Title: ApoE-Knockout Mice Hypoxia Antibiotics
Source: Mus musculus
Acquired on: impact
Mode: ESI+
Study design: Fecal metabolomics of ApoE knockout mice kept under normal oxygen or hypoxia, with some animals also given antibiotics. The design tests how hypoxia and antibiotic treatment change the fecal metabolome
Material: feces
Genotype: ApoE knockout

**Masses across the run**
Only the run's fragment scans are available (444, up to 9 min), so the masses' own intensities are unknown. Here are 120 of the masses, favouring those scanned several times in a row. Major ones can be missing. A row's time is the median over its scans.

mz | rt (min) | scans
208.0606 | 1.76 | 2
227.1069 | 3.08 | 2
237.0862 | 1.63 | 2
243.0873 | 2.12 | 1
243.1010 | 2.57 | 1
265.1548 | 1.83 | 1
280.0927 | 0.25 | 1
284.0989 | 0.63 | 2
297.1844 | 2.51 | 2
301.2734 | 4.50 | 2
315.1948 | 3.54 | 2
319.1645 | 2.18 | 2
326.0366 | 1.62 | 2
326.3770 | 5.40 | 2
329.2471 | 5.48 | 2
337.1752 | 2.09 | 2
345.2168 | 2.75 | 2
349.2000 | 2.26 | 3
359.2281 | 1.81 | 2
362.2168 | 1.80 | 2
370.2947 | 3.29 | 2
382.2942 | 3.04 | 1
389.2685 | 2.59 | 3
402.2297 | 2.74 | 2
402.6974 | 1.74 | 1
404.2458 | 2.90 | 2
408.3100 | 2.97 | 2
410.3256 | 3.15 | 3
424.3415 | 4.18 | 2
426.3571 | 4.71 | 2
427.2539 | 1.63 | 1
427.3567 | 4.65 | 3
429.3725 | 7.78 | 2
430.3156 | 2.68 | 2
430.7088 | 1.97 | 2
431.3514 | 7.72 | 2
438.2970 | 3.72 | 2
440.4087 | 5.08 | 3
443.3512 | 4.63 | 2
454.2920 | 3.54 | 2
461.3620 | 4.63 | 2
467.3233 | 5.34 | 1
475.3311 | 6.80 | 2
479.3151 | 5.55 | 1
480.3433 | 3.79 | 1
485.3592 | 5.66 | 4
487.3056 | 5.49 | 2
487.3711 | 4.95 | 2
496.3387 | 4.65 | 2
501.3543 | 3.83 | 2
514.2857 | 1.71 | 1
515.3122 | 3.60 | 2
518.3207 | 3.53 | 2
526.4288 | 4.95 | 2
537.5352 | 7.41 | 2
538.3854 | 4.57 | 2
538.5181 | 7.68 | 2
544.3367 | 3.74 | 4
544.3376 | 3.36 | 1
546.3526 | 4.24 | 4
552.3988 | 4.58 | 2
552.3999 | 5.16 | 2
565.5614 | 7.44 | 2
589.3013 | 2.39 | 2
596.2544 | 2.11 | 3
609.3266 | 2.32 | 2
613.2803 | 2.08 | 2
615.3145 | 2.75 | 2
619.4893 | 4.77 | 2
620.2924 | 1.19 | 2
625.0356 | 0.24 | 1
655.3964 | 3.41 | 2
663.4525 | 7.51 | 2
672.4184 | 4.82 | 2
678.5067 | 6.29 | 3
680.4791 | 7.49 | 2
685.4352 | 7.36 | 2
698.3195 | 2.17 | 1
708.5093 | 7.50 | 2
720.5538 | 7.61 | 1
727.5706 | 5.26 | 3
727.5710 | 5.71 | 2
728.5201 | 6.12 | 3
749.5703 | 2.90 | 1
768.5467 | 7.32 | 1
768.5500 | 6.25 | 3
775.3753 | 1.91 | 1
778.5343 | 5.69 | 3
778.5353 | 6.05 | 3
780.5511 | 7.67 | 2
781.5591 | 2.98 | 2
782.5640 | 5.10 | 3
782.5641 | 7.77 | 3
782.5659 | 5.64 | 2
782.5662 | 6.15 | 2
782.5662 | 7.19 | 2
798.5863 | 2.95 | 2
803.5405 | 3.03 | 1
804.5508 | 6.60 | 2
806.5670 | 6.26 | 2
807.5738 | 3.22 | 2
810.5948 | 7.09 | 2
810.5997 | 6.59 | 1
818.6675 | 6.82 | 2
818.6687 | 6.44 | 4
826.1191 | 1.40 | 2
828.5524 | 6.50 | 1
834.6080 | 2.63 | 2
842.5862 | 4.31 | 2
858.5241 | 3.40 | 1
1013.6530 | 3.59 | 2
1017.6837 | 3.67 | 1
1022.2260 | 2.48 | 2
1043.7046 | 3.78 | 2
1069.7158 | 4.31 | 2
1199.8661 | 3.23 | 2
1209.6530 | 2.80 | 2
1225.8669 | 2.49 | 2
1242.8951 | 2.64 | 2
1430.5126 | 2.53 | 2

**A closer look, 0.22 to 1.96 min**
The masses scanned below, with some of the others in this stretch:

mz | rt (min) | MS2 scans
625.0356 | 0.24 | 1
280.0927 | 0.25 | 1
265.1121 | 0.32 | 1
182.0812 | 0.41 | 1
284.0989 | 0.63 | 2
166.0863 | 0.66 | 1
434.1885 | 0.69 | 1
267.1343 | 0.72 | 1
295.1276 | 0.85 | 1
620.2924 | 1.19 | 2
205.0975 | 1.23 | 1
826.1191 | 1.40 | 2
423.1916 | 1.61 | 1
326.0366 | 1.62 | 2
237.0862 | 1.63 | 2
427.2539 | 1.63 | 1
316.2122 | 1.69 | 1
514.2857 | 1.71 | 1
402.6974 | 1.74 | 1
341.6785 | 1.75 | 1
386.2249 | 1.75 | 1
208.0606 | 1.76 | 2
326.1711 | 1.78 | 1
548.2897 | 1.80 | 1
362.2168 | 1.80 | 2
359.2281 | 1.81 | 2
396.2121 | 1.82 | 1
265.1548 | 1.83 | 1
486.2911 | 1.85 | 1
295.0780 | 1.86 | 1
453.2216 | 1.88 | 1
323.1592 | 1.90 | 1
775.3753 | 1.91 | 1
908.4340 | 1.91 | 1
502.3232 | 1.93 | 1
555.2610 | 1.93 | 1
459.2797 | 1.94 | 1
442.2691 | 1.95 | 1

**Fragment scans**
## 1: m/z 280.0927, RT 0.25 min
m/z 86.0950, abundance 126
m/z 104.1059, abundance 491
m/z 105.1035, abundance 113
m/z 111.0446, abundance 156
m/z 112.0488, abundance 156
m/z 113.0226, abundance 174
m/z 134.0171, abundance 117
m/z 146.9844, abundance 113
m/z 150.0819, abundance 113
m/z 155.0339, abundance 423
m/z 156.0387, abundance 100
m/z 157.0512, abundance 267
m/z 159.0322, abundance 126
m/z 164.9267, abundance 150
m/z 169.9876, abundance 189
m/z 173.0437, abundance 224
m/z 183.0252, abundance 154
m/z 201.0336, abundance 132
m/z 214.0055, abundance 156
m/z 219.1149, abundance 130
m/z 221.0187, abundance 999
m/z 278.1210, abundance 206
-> Best ion formula, uncertain: C8H20NNaO6P+. A better scan would help confirm this.

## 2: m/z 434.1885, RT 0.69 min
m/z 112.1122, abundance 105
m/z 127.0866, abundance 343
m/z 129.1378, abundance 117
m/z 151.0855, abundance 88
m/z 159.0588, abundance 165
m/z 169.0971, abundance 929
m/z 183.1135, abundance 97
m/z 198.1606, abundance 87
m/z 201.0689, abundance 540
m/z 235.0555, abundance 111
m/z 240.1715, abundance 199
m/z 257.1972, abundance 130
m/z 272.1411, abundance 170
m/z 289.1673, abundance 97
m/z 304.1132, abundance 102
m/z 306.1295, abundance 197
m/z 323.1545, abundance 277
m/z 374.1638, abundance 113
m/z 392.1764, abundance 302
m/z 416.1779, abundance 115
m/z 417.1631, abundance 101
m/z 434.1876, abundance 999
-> Likely formula C17H31N5O4S2 ([M+H]+, ion C17H32N5O4S2+). A better scan would help confirm this. (p = 0.79).
Fragment ions: m/z 112.1122 C7H14N+ | m/z 127.0866 C6H11N2O+ | m/z 129.1378 C7H17N2+ | m/z 159.0588 C6H11N2OS+ | m/z 169.0971 C8H13N2O2+ | m/z 183.1135 C9H15N2O2+ | m/z 198.1606 C10H20N3O+ | m/z 240.1715 C12H22N3O2+ | m/z 257.1972 C12H25N4O2+ | m/z 289.1673 C15H21N4O2+ | m/z 306.1295 C12H24N3O2S2+ | m/z 323.1545 C15H23N4O2S+ | m/z 416.1779 C17H30N5O3S2+ | m/z 417.1631 C17H29N4O4S2+ | m/z 434.1876 precursor

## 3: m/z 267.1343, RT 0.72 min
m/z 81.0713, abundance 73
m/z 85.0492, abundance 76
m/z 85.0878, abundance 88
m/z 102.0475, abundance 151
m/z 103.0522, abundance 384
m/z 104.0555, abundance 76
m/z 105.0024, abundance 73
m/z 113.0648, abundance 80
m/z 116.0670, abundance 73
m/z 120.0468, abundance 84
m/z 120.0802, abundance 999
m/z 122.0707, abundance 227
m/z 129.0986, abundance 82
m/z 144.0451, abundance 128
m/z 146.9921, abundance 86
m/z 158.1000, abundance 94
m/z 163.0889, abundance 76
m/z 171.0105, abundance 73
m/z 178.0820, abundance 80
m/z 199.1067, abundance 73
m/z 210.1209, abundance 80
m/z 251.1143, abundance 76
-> Best ion formula, uncertain: C13H19N2O4+. (p = 0.54). Likely class: Carboxylic acids and derivatives.
Fragment ions: m/z 120.0802 C8H10N+ | m/z 144.0451 C9H6NO+ | m/z 199.1067 C9H15N2O3+

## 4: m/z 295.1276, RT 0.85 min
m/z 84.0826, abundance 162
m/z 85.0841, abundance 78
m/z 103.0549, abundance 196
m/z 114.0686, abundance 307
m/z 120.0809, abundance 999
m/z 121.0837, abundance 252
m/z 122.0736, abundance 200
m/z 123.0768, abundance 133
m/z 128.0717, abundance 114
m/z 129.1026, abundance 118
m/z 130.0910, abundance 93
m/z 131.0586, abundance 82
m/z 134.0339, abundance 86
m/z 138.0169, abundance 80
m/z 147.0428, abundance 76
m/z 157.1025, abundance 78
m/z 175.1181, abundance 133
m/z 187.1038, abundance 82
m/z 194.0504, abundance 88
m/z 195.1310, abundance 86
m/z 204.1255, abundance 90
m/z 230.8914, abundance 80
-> Best ion formula, uncertain: C14H19N2O5+. (p = 0.52). Likely class: Carboxylic acids and derivatives.
Fragment ions: m/z 103.0549 C8H7+ | m/z 120.0809 C8H10N+ | m/z 122.0736 C8H10O+• | m/z 123.0768 C3H11N2O3+ | m/z 129.1026 C6H13N2O+

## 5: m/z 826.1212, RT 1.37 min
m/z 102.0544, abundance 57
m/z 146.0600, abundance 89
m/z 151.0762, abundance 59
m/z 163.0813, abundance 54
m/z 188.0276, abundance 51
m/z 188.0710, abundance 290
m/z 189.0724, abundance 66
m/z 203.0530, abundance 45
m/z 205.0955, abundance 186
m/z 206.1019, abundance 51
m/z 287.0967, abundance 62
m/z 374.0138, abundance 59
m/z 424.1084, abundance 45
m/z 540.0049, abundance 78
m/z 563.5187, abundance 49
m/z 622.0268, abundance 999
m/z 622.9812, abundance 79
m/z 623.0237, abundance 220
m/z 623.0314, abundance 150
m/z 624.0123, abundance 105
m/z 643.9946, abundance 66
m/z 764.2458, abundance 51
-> Low-mass fragments fit 151.0762 C9H11O2+, 102.0544 C4H8NO2+. No formula scored well. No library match.

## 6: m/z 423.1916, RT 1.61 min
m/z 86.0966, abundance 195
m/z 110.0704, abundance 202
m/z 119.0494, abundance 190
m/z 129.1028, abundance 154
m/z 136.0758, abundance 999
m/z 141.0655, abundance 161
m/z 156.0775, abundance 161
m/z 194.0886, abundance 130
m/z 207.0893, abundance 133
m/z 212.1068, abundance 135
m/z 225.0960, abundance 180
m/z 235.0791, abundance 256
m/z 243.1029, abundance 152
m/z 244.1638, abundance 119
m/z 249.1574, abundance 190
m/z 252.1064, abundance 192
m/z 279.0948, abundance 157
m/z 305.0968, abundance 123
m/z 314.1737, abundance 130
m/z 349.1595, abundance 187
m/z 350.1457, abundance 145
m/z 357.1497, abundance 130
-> Low-mass fragments fit 141.0655 C6H9N2O2+, 136.0758 C8H10NO+, 129.1028 C6H13N2O+, 110.0704 C5H8N3+, 86.0966 C5H12N+. No formula scored well. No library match.

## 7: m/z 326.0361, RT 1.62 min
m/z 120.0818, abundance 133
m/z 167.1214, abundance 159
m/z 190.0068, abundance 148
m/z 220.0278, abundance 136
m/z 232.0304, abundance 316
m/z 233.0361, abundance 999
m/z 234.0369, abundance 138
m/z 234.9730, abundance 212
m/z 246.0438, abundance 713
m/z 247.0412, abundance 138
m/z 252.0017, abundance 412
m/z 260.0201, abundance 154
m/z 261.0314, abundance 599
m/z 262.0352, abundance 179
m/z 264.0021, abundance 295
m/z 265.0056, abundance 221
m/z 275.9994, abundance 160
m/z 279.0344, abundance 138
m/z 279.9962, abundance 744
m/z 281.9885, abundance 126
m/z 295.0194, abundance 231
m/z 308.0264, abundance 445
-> Likely Urothion, CSc1c(C(O)CO)sc2nc3nc(N)[nH]c(=O)c3nc12 (C11H11N5O3S2, [M+H]+). (p = 0.75).
Fragment ions: m/z 220.0278 C8H6N5OS+ | m/z 233.0361 C9H7N5OS+• | m/z 246.0438 C10H8N5OS+ | m/z 247.0412 C11H9N3O2S+• | m/z 252.0017 C8H6N5OS2+ | m/z 261.0314 C10H7N5O2S+• | m/z 279.9962 C9H6N5O2S2+ | m/z 281.9885 C9H6N4O3S2+• | m/z 295.0194 C10H9N5O2S2+• | m/z 308.0264 C11H10N5O2S2+
Candidates for C11H11N5O3S2 [M+H]+, with the chance of each: Urothion, CSc1c(C(O)CO)sc2nc3nc(N)[nH]c(=O)c3nc12, p=75% | not listed, p=25%

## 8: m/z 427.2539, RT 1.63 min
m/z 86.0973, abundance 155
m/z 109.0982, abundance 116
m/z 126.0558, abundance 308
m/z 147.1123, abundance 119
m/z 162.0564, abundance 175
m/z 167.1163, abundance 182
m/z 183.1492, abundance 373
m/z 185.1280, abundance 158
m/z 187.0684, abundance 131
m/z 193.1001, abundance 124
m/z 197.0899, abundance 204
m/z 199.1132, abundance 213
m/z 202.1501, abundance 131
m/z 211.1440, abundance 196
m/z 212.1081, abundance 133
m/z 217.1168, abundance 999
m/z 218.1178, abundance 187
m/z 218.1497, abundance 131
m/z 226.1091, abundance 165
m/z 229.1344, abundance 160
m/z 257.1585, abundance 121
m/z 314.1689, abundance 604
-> Best ion formula, uncertain: C20H35N4O6+.

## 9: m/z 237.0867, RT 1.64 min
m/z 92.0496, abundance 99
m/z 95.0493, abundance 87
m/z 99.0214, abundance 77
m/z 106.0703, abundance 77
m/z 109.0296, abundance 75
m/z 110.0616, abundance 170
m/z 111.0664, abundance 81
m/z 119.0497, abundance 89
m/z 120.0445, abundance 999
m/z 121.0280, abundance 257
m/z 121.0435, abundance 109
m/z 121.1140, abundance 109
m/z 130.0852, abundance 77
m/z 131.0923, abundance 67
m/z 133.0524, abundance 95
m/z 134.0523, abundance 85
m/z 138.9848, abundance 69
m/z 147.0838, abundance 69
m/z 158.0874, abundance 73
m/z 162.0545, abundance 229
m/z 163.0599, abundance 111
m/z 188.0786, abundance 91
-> Tentatively 2-[(4-acetamidobenzoyl)amino]acetic acid, CC(=O)Nc1ccc(C(=O)NCC(=O)O)cc1 (C11H12N2O4, [M+H]+). (p = 0.54). Likely class: Benzene and substituted derivatives.
Fragment ions: m/z 92.0496 C6H6N+ | m/z 95.0493 C6H7O+ | m/z 119.0497 C8H7O+ | m/z 120.0445 C7H6NO+ | m/z 121.0280 C7H5O2+ | m/z 162.0545 C9H8NO2+
Candidates for C11H12N2O4 [M+H]+, with the chance of each: 2-[(4-acetamidobenzoyl)amino]acetic acid, CC(=O)Nc1ccc(C(=O)NCC(=O)O)cc1, p=54% | Penipacid D, COC(=O)N=C(C)Nc1ccccc1C(=O)O, p=3% | not listed, p=43%

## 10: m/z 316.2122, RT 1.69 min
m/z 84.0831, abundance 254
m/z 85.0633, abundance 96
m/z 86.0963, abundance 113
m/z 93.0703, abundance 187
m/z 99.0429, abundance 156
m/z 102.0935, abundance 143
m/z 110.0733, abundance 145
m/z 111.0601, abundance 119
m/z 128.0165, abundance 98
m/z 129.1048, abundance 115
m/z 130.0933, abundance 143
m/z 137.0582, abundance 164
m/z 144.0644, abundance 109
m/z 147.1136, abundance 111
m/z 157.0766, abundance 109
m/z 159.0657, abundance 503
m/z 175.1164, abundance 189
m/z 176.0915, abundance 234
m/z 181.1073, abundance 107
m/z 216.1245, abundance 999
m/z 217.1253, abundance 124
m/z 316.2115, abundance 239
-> Likely formula C16H29NO5 ([M+H]+, ion C16H30NO5+).

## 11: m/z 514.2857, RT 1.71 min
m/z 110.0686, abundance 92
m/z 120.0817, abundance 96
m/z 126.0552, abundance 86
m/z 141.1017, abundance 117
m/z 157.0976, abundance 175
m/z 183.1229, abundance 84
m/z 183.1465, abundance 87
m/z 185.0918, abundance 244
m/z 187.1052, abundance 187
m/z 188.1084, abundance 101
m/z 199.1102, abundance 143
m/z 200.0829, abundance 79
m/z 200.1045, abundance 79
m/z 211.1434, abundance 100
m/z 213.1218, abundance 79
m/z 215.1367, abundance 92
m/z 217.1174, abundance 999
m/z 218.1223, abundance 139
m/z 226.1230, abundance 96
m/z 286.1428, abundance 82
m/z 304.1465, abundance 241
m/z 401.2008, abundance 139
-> Likely formula C23H39N5O8 ([M+H]+, ion C23H40N5O8+). A better scan would help confirm this. (p = 0.87).
Fragment ions: m/z 120.0817 C8H10N+ | m/z 126.0552 C6H8NO2+ | m/z 141.1017 C7H13N2O+ | m/z 157.0976 C7H13N2O2+ | m/z 185.0918 C8H13N2O3+ | m/z 199.1102 C12H13N3+• | m/z 211.1434 C11H19N2O2+ | m/z 217.1174 C9H17N2O4+ | m/z 226.1230 C15H16NO+ | m/z 304.1465 C7H22N5O8+

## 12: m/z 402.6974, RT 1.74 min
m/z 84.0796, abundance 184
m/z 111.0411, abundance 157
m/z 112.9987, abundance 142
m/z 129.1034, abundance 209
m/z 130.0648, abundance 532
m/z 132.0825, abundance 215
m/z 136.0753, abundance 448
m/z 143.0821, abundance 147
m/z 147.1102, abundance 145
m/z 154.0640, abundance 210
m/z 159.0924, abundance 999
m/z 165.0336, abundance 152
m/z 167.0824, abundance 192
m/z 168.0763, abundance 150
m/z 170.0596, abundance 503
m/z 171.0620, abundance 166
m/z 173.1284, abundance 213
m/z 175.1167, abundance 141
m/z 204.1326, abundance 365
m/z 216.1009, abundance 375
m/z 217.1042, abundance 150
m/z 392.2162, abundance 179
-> Low-mass fragments fit 168.0763 C7H10N3O2+, 130.0648 C9H8N+. No formula scored well. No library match.

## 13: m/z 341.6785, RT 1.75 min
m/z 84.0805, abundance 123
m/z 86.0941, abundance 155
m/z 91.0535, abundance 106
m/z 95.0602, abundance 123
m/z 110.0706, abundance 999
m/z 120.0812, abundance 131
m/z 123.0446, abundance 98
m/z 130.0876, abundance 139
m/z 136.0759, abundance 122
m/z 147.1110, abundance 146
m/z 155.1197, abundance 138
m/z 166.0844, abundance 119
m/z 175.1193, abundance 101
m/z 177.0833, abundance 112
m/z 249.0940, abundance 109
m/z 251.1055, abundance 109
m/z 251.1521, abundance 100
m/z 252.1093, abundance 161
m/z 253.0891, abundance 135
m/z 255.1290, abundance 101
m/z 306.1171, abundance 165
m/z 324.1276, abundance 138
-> Low-mass fragments fit 136.0759 C8H10NO+, 123.0446 C7H7O2+, 120.0812 C8H10N+, 110.0706 C5H8N3+, 95.0602 C5H7N2+, 91.0535 C7H7+, 84.0805 C5H10N+. No formula scored well. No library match.

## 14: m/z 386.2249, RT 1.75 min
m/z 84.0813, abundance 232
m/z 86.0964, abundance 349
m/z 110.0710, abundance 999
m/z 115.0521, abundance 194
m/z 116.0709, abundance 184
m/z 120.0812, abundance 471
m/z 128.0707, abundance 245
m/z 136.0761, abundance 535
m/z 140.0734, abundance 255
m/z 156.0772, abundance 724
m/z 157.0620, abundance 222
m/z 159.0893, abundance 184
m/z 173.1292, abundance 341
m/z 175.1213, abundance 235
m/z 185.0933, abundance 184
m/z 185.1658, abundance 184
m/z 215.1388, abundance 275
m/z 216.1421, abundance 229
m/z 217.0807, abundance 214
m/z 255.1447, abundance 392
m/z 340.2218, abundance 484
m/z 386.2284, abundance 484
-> Precursor loses CH2O2 to 340.2218. Low-mass fragments fit 136.0761 C8H10NO+, 128.0707 C6H10NO2+, 120.0812 C8H10N+, 116.0709 C5H10NO2+, 110.0710 C5H8N3+, 86.0964 C5H12N+, 84.0813 C5H10N+. No formula scored well. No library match.

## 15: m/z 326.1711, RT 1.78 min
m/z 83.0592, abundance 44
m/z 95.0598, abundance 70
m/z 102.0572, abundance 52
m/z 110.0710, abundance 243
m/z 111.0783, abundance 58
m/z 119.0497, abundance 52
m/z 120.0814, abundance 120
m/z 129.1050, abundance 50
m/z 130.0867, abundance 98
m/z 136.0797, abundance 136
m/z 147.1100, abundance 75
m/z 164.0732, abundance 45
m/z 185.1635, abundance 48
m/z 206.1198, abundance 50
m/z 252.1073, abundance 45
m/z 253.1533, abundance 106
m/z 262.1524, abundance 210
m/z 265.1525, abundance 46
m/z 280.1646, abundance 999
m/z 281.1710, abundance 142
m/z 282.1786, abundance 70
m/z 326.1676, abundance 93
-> Candidate ion formulas, none certain: C15H24N3O5+ 0.55. Top candidate: [M+H]+ of C15H23N3O5. Under C15H24N3O5+: assigned ions: 280.1646 C14H22N3O3+, 253.1533 C13H21N2O3+, 130.0867 C6H12NO2+, 120.0814 C8H10N+, 119.0497 C8H7O+, 110.0710 C5H8N3+, 95.0598 C5H7N2+. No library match.

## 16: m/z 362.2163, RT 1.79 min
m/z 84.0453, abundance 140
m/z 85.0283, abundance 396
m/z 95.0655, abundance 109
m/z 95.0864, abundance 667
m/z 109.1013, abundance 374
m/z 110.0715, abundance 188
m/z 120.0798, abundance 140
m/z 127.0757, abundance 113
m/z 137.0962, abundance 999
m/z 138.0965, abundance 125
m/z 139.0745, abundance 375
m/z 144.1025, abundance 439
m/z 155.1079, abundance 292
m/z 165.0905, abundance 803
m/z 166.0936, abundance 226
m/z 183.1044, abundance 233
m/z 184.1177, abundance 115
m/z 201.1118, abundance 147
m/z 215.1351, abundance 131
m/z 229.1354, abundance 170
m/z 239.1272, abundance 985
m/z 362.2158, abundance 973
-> Likely the lipid CAR 10:1;O3 (C17H31NO7, [M+H]+). (p = 0.78).
Fragment ions: m/z 84.0453 C4H6NO+ | m/z 85.0283 C4H5O2+ | m/z 95.0864 C7H11+ | m/z 109.1013 C8H13+ | m/z 120.0798 C8H10N+ | m/z 127.0757 C7H11O2+ | m/z 137.0962 C9H13O+ | m/z 139.0745 C8H11O2+ | m/z 144.1025 C7H14NO2+ | m/z 165.0905 C10H13O2+ | m/z 183.1044 C13H13N+• | m/z 201.1118 C10H17O4+ | m/z 362.2158 precursor

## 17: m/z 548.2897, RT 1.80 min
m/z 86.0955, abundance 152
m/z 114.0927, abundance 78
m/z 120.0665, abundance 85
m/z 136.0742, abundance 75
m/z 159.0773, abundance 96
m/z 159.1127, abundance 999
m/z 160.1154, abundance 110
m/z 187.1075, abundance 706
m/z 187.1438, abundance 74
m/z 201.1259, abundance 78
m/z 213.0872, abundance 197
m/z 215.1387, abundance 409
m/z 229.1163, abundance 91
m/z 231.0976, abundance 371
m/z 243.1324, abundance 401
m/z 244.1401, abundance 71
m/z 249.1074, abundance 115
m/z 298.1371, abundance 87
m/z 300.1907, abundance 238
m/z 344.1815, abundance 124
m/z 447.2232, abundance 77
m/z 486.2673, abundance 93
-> Likely formula C23H41N5O10 ([M+H]+, ion C23H42N5O10+). (p = 0.87).
Fragment ions: m/z 86.0955 C5H12N+ | m/z 120.0665 C4H10NO3+ | m/z 159.0773 C6H11N2O3+ | m/z 159.1127 C7H15N2O2+ | m/z 187.1075 C8H15N2O3+ | m/z 187.1438 C9H19N2O2+ | m/z 213.0872 C9H13N2O4+ | m/z 215.1387 C10H19N2O3+ | m/z 231.0976 C9H15N2O5+ | m/z 243.1324 C9H17N5O3+• | m/z 244.1401 C9H18N5O3+ | m/z 249.1074 C9H17N2O6+ | m/z 300.1907 C14H26N3O4+ | m/z 344.1815 C15H26N3O6+
Candidates for C23H41N5O10 [M+H]+, with the chance of each: CC(C)CC(NC(=O)C(NC(=O)C(N)CO)C(C)C)C(=O)NC(CCC(=O)O)C(=O)NC(C(=O)O)C(C)O (in silico), p=14% | not listed, p=86%

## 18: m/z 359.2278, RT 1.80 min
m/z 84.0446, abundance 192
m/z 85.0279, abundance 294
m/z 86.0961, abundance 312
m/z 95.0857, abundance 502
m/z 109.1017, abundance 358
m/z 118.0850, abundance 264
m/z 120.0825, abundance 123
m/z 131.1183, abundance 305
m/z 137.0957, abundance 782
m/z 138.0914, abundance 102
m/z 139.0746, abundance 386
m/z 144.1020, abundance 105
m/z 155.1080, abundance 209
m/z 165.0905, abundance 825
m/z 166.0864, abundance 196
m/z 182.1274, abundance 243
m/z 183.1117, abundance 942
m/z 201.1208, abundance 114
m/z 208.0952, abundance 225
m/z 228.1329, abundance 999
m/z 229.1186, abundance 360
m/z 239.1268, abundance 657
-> Likely formula C16H30N4O5 ([M+H]+, ion C16H31N4O5+). A better scan would help confirm this. (p = 0.92).
Fragment ions: m/z 84.0446 C4H6NO+ | m/z 85.0279 C4H5O2+ | m/z 86.0961 C5H12N+ | m/z 95.0857 C7H11+ | m/z 109.1017 C8H13+ | m/z 131.1183 C6H15N2O+ | m/z 137.0957 C9H13O+ | m/z 138.0914 C8H12NO+ | m/z 139.0746 C8H11O2+ | m/z 144.1020 C7H14NO2+ | m/z 165.0905 C10H13O2+ | m/z 166.0864 C9H12NO2+ | m/z 229.1186 C10H17N2O4+ | m/z 239.1268 C13H19O4+
Candidates for C16H30N4O5 [M+H]+, with the chance of each: Ile-Gln-Val, CCC(C)C(N)C(=O)NC(CCC(N)=O)C(=O)NC(C(=O)O)C(C)C, p=17% | Leu-Gln-Val, CC(C)CC(N)C(=O)NC(CCC(N)=O)C(=O)NC(C(=O)O)C(C)C, p=8% | not listed, p=75%

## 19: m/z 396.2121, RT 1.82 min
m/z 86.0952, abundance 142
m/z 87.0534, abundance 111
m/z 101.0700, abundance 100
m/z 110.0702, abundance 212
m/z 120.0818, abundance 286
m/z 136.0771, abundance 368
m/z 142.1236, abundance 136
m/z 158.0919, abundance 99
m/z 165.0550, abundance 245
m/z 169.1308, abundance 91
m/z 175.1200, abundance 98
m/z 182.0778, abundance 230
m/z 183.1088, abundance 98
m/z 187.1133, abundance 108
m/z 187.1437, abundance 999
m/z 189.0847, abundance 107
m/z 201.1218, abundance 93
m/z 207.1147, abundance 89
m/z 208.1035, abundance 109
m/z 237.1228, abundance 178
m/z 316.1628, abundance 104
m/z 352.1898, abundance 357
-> Likely formula C19H29N3O6 ([M+H]+, ion C19H30N3O6+). (p = 0.81).
Fragment ions: m/z 101.0700 C4H9N2O+ | m/z 142.1236 C8H16NO+ | m/z 158.0919 C6H12N3O2+ | m/z 165.0550 C9H9O3+ | m/z 182.0778 C4H12N3O5+ | m/z 187.1437 C9H19N2O2+ | m/z 237.1228 C12H17N2O3+ | m/z 316.1628 C14H24N2O6+•
Candidates for C19H29N3O6 [M+H]+, with the chance of each: Thr-Ile-Tyr, CCC(C)C(NC(=O)C(N)C(C)O)C(=O)NC(Cc1ccc(O)cc1)C(=O)O, p=23% | Thr-Leu-Tyr, CC(C)CC(NC(=O)C(N)C(C)O)C(=O)NC(Cc1ccc(O)cc1)C(=O)O, p=15% | Leu-Thr-Tyr, CC(C)CC(N)C(=O)NC(C(=O)NC(Cc1ccc(O)cc1)C(=O)O)C(C)O, p=4% | not listed, p=58%

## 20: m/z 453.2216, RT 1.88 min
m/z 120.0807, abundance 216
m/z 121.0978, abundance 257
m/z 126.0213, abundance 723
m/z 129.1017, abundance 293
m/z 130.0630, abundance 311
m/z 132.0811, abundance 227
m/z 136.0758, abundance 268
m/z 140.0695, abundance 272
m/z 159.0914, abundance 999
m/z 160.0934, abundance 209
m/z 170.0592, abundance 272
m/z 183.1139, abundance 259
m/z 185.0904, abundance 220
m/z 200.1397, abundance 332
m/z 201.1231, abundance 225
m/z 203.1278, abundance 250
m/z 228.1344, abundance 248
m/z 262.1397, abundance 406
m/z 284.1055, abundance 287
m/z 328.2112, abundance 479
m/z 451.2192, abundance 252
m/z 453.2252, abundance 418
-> Low-mass fragments fit 159.0914 C10H11N2+, 136.0758 C8H10NO+, 132.0811 C9H10N+, 120.0807 C8H10N+. No formula scored well. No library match.

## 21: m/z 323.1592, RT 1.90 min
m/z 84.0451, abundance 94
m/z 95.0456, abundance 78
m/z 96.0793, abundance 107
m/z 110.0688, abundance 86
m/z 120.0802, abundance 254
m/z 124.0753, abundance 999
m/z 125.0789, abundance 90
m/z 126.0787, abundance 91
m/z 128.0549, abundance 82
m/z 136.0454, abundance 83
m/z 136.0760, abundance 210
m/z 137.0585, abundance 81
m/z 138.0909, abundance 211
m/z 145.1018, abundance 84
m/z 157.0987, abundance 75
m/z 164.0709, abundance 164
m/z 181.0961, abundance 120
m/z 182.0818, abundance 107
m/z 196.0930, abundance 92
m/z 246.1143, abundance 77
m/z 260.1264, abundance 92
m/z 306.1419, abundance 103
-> Best ion formula, uncertain: C16H23N2O5+. (p = 0.64).
Fragment ions: m/z 84.0451 C4H6NO+ | m/z 120.0802 C8H10N+ | m/z 124.0753 C7H10NO+ | m/z 136.0760 C8H10NO+ | m/z 138.0909 C8H12NO+ | m/z 145.1018 C11H13+ | m/z 164.0709 C9H10NO2+ | m/z 182.0818 C9H12NO3+

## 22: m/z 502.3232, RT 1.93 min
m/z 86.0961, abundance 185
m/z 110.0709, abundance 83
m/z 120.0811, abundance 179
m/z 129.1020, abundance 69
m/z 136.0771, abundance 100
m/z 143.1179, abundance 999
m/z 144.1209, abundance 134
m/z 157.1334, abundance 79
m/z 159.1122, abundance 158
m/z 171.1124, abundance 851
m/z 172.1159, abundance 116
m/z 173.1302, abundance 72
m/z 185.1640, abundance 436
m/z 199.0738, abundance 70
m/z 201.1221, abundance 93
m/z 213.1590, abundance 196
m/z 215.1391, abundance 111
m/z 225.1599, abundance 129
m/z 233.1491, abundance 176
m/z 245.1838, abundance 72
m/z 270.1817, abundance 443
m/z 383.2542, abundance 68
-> Likely formula C23H43N5O7 ([M+H]+, ion C23H44N5O7+). (p = 0.72).
Fragment ions: m/z 86.0961 C5H12N+ | m/z 110.0709 C5H8N3+ | m/z 120.0811 C8H10N+ | m/z 129.1020 C6H13N2O+ | m/z 143.1179 C7H15N2O+ | m/z 157.1334 C8H17N2O+ | m/z 159.1122 C7H15N2O2+ | m/z 171.1124 C8H15N2O2+ | m/z 185.1640 C10H21N2O+ | m/z 213.1590 C11H21N2O2+ | m/z 215.1391 C10H19N2O3+ | m/z 225.1599 C12H21N2O2+ | m/z 233.1491 C10H21N2O4+ | m/z 270.1817 C13H24N3O3+ | m/z 383.2542 C20H35N2O5+

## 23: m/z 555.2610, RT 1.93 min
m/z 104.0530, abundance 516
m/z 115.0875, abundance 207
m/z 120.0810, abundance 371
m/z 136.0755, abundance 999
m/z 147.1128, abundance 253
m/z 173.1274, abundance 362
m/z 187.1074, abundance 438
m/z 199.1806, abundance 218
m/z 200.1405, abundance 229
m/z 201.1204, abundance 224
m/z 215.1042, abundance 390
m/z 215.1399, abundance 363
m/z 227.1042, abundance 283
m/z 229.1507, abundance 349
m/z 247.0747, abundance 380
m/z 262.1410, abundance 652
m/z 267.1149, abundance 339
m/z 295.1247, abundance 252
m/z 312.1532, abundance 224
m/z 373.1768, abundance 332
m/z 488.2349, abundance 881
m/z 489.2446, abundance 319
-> Low-mass fragments fit 147.1128 C6H15N2O2+, 120.0810 C8H10N+. No formula scored well. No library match.

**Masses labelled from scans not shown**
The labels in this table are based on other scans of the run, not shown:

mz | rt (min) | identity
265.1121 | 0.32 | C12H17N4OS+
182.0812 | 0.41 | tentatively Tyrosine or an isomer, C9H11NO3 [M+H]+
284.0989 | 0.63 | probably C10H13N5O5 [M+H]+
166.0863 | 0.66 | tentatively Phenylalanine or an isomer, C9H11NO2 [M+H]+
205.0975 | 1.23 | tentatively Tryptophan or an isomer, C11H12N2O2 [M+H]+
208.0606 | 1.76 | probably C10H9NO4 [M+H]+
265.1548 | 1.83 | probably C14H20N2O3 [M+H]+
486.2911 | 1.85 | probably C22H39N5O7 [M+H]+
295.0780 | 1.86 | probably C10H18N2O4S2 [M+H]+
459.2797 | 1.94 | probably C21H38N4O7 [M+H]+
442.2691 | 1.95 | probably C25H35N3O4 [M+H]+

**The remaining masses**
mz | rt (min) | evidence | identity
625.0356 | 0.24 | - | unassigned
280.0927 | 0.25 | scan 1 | tentatively C8H20NNaO6P+
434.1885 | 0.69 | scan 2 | probably C17H31N5O4S2 [M+H]+
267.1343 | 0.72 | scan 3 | tentatively C13H19N2O4+
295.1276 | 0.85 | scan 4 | tentatively C14H19N2O5+
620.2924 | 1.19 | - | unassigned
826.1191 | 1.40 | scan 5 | unassigned
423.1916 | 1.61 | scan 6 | unassigned
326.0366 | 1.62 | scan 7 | likely Urothion, C11H11N5O3S2 [M+H]+
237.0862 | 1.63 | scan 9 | tentatively 2-[(4-acetamidobenzoyl)amino]acetic acid, C11H12N2O4 [M+H]+
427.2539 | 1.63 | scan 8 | tentatively C20H35N4O6+
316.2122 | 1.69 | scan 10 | probably C16H29NO5 [M+H]+
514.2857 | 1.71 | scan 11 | probably C23H39N5O8 [M+H]+
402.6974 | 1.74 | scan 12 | unassigned
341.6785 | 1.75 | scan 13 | unassigned
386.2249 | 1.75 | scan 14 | unassigned
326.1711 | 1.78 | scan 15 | unassigned
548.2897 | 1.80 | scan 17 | probably C23H41N5O10 [M+H]+
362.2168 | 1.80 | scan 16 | likely CAR 10:1;O3, C17H31NO7 [M+H]+
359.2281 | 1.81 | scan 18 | probably C16H30N4O5 [M+H]+
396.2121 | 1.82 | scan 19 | probably C19H29N3O6 [M+H]+
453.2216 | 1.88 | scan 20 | unassigned
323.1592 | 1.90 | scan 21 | tentatively C16H23N2O5+
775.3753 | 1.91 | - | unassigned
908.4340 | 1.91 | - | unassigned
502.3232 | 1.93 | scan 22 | probably C23H43N5O7 [M+H]+
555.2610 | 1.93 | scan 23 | unassigned